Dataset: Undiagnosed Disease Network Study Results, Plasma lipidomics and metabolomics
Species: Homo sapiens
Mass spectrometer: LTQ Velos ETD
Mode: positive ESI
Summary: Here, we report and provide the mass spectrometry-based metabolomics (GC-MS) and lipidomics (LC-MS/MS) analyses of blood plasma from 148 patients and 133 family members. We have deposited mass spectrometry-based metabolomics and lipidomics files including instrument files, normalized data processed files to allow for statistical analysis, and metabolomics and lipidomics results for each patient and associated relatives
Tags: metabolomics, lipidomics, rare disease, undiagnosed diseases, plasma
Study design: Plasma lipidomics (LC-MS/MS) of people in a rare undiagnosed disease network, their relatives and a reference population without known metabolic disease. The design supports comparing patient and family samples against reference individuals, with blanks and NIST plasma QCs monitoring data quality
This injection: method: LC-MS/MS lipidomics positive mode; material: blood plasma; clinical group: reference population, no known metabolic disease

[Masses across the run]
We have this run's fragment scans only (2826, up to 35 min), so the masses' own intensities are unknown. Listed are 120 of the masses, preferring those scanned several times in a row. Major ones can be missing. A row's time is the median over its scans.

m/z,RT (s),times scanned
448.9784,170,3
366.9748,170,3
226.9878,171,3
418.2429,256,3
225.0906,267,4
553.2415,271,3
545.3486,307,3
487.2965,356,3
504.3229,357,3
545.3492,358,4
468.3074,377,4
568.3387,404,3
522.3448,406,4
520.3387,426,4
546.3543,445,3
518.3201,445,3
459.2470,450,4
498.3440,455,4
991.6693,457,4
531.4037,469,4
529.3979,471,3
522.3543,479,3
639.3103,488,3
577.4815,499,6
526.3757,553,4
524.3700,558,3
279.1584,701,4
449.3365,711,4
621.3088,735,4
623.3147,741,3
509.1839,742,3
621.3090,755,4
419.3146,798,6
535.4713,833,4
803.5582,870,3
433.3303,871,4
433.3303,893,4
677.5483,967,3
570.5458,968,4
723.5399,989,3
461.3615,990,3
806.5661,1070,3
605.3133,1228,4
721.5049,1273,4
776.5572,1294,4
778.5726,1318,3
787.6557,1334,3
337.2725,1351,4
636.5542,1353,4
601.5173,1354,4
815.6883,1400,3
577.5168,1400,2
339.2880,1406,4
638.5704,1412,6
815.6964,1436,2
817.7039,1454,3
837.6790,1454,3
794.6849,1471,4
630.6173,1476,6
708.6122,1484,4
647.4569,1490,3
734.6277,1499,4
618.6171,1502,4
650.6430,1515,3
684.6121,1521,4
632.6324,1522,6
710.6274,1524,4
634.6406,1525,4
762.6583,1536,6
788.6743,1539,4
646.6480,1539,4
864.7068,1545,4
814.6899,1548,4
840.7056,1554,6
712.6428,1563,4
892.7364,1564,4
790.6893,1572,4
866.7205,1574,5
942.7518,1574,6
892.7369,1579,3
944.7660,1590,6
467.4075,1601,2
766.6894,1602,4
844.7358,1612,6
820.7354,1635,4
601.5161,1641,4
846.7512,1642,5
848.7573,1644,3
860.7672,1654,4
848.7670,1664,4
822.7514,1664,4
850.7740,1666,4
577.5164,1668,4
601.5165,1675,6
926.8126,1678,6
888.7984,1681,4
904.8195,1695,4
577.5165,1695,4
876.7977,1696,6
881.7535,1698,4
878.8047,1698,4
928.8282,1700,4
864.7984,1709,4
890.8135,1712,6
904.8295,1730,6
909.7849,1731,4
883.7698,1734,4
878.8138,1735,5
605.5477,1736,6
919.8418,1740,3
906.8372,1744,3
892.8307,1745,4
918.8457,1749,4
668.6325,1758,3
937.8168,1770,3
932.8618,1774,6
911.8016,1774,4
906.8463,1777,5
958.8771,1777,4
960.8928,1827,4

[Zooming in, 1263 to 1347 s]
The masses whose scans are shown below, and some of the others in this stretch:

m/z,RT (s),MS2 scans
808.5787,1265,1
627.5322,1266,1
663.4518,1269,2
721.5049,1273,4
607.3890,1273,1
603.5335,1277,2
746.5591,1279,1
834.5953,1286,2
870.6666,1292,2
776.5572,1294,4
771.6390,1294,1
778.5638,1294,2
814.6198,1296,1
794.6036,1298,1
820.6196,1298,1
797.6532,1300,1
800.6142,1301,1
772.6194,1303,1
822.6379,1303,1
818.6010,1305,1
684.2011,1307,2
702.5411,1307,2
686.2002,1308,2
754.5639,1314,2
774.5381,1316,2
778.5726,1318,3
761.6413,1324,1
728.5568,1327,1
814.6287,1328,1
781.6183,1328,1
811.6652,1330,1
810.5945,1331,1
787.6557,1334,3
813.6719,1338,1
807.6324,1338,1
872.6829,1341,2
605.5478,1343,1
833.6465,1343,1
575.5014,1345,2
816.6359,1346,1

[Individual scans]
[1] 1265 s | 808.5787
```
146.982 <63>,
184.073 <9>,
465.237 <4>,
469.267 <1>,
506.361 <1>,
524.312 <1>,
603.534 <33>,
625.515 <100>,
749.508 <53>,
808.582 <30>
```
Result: Ion formula probably C44H84NNaO8P+.
Annotated peaks: m/z 146.982 C2H5NaO4P+ | m/z 749.508 C41H75NaO8P+ | m/z 808.582 C44H84NNaO8P+ precursor

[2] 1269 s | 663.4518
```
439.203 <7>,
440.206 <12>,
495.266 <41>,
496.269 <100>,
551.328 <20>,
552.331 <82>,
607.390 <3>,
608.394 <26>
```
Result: Likely Tris(2,4-di-tert-butylphenyl)phosphate, CC(C)(C)c1ccc(OP(=O)(Oc2ccc(C(C)(C)C)cc2C(C)(C)C)Oc2ccc(C(C)(C)C)cc2C(C)(C)C)c(C(C)(C)C)c1 (C42H63O4P, [M+H]+).

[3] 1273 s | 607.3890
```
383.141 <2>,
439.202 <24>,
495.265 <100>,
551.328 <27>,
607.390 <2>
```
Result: Ion C38H56O4P+, likely [M+H]+ of C38H55O4P; structure open.
Candidates for C38H55O4P [M+H]+, with the chance of each: CC(C)(C)c1ccc(OP(=O)(Oc2ccc(C(C)(C)C)cc2C(C)(C)C)Oc2ccc(C(C)(C)C)cc2C(C)(C)C)cc1 (in silico) (0.16) | (2-tert-butylphenyl) bis(2,4-ditert-butylphenyl) phosphate, CC(C)(C)c1ccc(OP(=O)(Oc2ccccc2C(C)(C)C)Oc2ccc(C(C)(C)C)cc2C(C)(C)C)c(C(C)(C)C)c1 (0.04) | none of these (0.80)
Annotated peaks: m/z 439.202 C26H32O4P+ | m/z 495.265 C30H40O4P+ | m/z 551.328 C34H48O4P+ | m/z 607.390 C38H56O4P+ precursor

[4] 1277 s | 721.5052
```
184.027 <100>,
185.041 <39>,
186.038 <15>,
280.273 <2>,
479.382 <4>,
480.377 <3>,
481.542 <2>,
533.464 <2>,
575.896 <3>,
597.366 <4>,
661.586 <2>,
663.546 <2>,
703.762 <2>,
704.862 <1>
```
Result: Ion formula probably C38H73O12+. A better scan would help confirm this. Some main peaks are unassigned, so the spectrum may be mixed.

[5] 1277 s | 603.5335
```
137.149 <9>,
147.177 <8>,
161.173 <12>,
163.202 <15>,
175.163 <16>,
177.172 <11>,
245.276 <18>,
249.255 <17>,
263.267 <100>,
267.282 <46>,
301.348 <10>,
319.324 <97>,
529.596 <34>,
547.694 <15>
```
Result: Ion formula probably C39H71O4+. A better scan would help confirm this.

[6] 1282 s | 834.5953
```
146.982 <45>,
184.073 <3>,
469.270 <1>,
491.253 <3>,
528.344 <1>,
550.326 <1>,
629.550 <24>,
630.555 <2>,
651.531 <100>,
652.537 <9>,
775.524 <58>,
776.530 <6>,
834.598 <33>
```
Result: Ion formula probably C46H86NNaO8P+.
Annotated peaks: m/z 146.982 C2H5NaO4P+ | m/z 629.550 C41H73O4+ | m/z 775.524 C43H77NaO8P+ | m/z 834.598 C46H86NNaO8P+ precursor

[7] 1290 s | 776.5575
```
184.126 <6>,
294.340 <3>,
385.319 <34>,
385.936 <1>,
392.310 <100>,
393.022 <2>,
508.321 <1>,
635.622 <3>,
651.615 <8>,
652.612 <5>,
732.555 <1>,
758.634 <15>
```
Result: Composition C45H79NO7P+; not identified further. A better scan would help confirm this.

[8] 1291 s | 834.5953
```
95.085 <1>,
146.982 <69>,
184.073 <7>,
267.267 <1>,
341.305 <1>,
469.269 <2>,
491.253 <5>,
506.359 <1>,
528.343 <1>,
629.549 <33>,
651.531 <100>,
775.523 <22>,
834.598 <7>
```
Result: Ion formula probably C46H86NNaO8P+.
Annotated peaks: m/z 146.982 C2H5NaO4P+ | m/z 491.253 C25H41NaO6P+ | m/z 775.523 C43H77NaO8P+ | m/z 834.598 C46H86NNaO8P+ precursor

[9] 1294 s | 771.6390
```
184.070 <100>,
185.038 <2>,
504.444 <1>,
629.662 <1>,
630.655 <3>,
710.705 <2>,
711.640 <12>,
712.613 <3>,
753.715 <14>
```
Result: Ion formula probably C44H88N2O6P+. A better scan would help confirm this.

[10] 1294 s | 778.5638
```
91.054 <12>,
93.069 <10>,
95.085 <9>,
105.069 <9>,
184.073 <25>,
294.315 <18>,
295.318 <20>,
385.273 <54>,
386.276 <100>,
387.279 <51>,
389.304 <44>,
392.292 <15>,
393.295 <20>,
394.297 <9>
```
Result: Small ions: 105.069 C8H9+, 95.085 C7H11+, 93.069 C7H9+, 91.054 C7H7+. Formula: undetermined. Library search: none.

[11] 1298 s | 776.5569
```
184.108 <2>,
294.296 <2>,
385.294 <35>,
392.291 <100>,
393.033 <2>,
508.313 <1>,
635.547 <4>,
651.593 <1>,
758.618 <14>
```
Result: Ion formula probably C45H79NO7P+.
Annotated peaks: m/z 392.291 C20H43NO4P+

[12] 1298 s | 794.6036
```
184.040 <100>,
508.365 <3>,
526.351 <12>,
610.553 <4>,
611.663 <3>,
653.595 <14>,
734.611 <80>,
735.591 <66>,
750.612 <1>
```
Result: Ion formula probably C46H85NO7P+.
Annotated peaks: m/z 184.040 C11H6NO2+ | m/z 610.553 C41H72NO2+ | m/z 735.591 C44H82NO5P+•

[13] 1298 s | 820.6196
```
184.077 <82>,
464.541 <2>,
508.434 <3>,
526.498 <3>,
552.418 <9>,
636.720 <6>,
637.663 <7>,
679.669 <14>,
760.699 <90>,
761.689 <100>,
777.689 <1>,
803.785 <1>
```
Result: Ion formula probably C48H87NO7P+. A better scan would help confirm this. Some main peaks are unassigned, so the spectrum may be mixed.

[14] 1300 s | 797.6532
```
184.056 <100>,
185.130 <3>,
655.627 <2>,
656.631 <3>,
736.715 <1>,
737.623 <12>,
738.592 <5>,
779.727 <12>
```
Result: Ion formula probably C46H90N2O6P+. A better scan would help confirm this. Some main peaks are unassigned, so the spectrum may be mixed.

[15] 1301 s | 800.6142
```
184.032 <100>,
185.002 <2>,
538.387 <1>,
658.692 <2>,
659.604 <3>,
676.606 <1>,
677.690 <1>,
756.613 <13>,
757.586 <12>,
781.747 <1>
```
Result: Composition C45H87NO8P+; not identified further. A better scan would help confirm this.

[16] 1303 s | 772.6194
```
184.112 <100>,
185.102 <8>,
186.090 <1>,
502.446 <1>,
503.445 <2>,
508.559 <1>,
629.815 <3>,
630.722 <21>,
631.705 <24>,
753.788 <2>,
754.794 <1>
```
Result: Ion formula probably C44H87NO7P+.
Annotated peaks: m/z 184.112 C13H14N+

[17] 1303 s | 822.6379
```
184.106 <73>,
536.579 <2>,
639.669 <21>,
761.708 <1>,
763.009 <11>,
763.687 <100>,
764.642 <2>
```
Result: Ion formula probably C48H89NO7P+. A better scan would help confirm this. Some main peaks are unassigned, so the spectrum may be mixed.

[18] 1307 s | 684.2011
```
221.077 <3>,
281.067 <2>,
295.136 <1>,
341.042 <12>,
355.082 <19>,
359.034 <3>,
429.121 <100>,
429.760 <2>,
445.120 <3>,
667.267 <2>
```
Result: Reads as siloxane background ion. A better scan would help confirm this.

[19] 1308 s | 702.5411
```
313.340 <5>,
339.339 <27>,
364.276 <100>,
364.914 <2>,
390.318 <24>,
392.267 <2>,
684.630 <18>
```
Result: Tentatively the lipid PE 34:0 (C39H78NO8P, [M+H-H2O]+).

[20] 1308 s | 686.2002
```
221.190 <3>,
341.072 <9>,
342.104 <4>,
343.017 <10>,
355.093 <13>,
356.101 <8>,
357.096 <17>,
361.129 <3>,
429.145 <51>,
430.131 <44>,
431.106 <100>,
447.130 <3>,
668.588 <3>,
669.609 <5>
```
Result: Reads as siloxane background ion. A better scan would help confirm this.

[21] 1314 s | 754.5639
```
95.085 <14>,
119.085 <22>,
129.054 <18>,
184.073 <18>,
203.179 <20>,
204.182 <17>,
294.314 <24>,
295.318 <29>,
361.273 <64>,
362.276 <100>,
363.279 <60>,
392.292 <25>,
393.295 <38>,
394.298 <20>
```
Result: Small ions: 129.054 C6H9O3+, 119.085 C9H11+, 95.085 C7H11+. Formula: undetermined. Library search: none.

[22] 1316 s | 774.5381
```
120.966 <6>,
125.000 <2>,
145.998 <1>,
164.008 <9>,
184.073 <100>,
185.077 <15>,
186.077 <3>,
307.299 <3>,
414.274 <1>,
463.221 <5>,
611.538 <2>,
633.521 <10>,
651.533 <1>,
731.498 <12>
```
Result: Ion formula probably C43H78NNaO7P+. A better scan would help confirm this.
Annotated peaks: m/z 164.008 C2H8NNaO4P+ | m/z 463.221 C23H37NaO6P+ | m/z 731.498 C41H73NaO7P+

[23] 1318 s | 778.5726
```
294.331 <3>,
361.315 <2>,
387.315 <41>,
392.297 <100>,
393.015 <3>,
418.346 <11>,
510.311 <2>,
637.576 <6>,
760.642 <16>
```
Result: Ion formula probably C45H81NO7P+.

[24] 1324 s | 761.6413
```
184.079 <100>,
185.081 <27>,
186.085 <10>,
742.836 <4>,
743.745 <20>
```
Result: Ion formula probably C43H88N2O6P+. What was isolated is the M+2 isotope of that ion.

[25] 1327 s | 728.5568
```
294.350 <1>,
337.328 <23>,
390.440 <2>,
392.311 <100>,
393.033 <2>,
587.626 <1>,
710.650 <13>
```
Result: Ion formula probably C41H79NO7P+. A better scan would help confirm this.

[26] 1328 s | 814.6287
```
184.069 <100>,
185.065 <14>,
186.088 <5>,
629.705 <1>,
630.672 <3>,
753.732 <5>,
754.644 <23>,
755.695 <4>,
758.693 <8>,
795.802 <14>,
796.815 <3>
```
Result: Composition C46H89NO8P+; not identified further. Some main peaks are unassigned, so the spectrum may be mixed.

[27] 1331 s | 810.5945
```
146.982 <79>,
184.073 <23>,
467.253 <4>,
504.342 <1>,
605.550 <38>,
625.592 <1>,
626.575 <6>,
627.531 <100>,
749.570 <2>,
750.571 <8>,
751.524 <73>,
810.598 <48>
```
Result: Ion formula probably C44H86NNaO8P+. A better scan would help confirm this.
Annotated peaks: m/z 146.982 C2H5NaO4P+ | m/z 467.253 C23H41NaO6P+ | m/z 605.550 C39H73O4+ | m/z 751.524 C41H77NaO8P+ | m/z 810.598 C44H86NNaO8P+ precursor

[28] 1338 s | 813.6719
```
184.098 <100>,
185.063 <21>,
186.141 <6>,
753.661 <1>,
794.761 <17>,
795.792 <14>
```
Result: Tentatively the lipid SM 42:3;O2 (C47H91N2O6P, [M+H]+). What was isolated is the M+2 isotope of that ion.

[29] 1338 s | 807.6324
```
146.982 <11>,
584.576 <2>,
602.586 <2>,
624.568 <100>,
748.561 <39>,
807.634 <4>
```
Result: Tentatively the lipid SM 40:2;O2 (C45H89N2O6P, [M+Na]+).
Annotated peaks: m/z 146.982 C2H5NaO4P+ | m/z 748.561 C42H80NNaO6P+ | m/z 807.634 C45H89N2NaO6P+ precursor

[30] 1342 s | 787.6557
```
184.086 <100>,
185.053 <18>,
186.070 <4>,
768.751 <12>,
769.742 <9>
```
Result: Ion formula probably C45H90N2O6P+. What was isolated is the M+2 isotope of that ion.

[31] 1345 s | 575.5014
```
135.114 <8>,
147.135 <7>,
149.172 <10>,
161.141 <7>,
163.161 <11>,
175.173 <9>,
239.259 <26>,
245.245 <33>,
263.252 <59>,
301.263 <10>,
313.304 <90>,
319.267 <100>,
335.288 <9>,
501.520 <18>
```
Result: Ion formula probably C37H67O4+. Some main peaks are unassigned, so the spectrum may be mixed.

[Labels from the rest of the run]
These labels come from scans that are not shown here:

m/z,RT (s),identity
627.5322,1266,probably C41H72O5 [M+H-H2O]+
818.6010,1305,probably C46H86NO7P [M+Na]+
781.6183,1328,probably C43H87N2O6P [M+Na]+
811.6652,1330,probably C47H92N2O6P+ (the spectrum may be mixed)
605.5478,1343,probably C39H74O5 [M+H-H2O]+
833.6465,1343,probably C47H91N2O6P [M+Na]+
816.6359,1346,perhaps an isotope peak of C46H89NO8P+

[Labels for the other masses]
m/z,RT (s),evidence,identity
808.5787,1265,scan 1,tentatively C44H84NNaO8P+
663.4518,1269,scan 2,"likely Tris(2,4-di-tert-butylphenyl)phosphate, C42H63O4P [M+H]+, usually a lab contaminant"
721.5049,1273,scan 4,tentatively C38H73O12+ (the spectrum may be mixed)
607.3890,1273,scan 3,probably C38H55O4P [M+H]+
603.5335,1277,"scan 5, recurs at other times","tentatively C39H71O4+ (perhaps background, or a peak's tail)"
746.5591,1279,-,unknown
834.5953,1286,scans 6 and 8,tentatively C46H86NNaO8P+
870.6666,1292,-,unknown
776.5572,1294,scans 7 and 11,probably C45H79NO7P+
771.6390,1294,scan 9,tentatively C44H88N2O6P+
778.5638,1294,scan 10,unknown
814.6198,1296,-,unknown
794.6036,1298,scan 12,tentatively C46H85NO7P+
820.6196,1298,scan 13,tentatively C48H87NO7P+ (the spectrum may be mixed)
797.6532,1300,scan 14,tentatively C46H90N2O6P+ (the spectrum may be mixed)
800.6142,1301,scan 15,probably C45H87NO8P+
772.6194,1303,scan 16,tentatively C44H87NO7P+
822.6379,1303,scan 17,tentatively C48H89NO7P+ (the spectrum may be mixed)
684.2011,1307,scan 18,probably a siloxane background ion
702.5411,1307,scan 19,"tentatively PE 34:0, C39H78NO8P [M+H-H2O]+"
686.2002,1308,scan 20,probably a siloxane background ion
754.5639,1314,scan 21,unknown
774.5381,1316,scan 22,tentatively C43H78NNaO7P+
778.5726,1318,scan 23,tentatively C45H81NO7P+
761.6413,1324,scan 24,perhaps an isotope peak of C43H88N2O6P+
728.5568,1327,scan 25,tentatively C41H79NO7P+
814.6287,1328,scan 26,probably C46H89NO8P+ (the spectrum may be mixed)
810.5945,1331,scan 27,tentatively C44H86NNaO8P+
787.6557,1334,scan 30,perhaps an isotope peak of C45H90N2O6P+
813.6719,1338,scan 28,perhaps an isotope peak of C47H92N2O6P+
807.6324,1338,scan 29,"tentatively SM 40:2;O2, C45H89N2O6P [M+Na]+"
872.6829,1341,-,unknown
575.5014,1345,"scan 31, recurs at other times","tentatively C37H67O4+ (the spectrum may be mixed) (perhaps background, or a peak's tail)"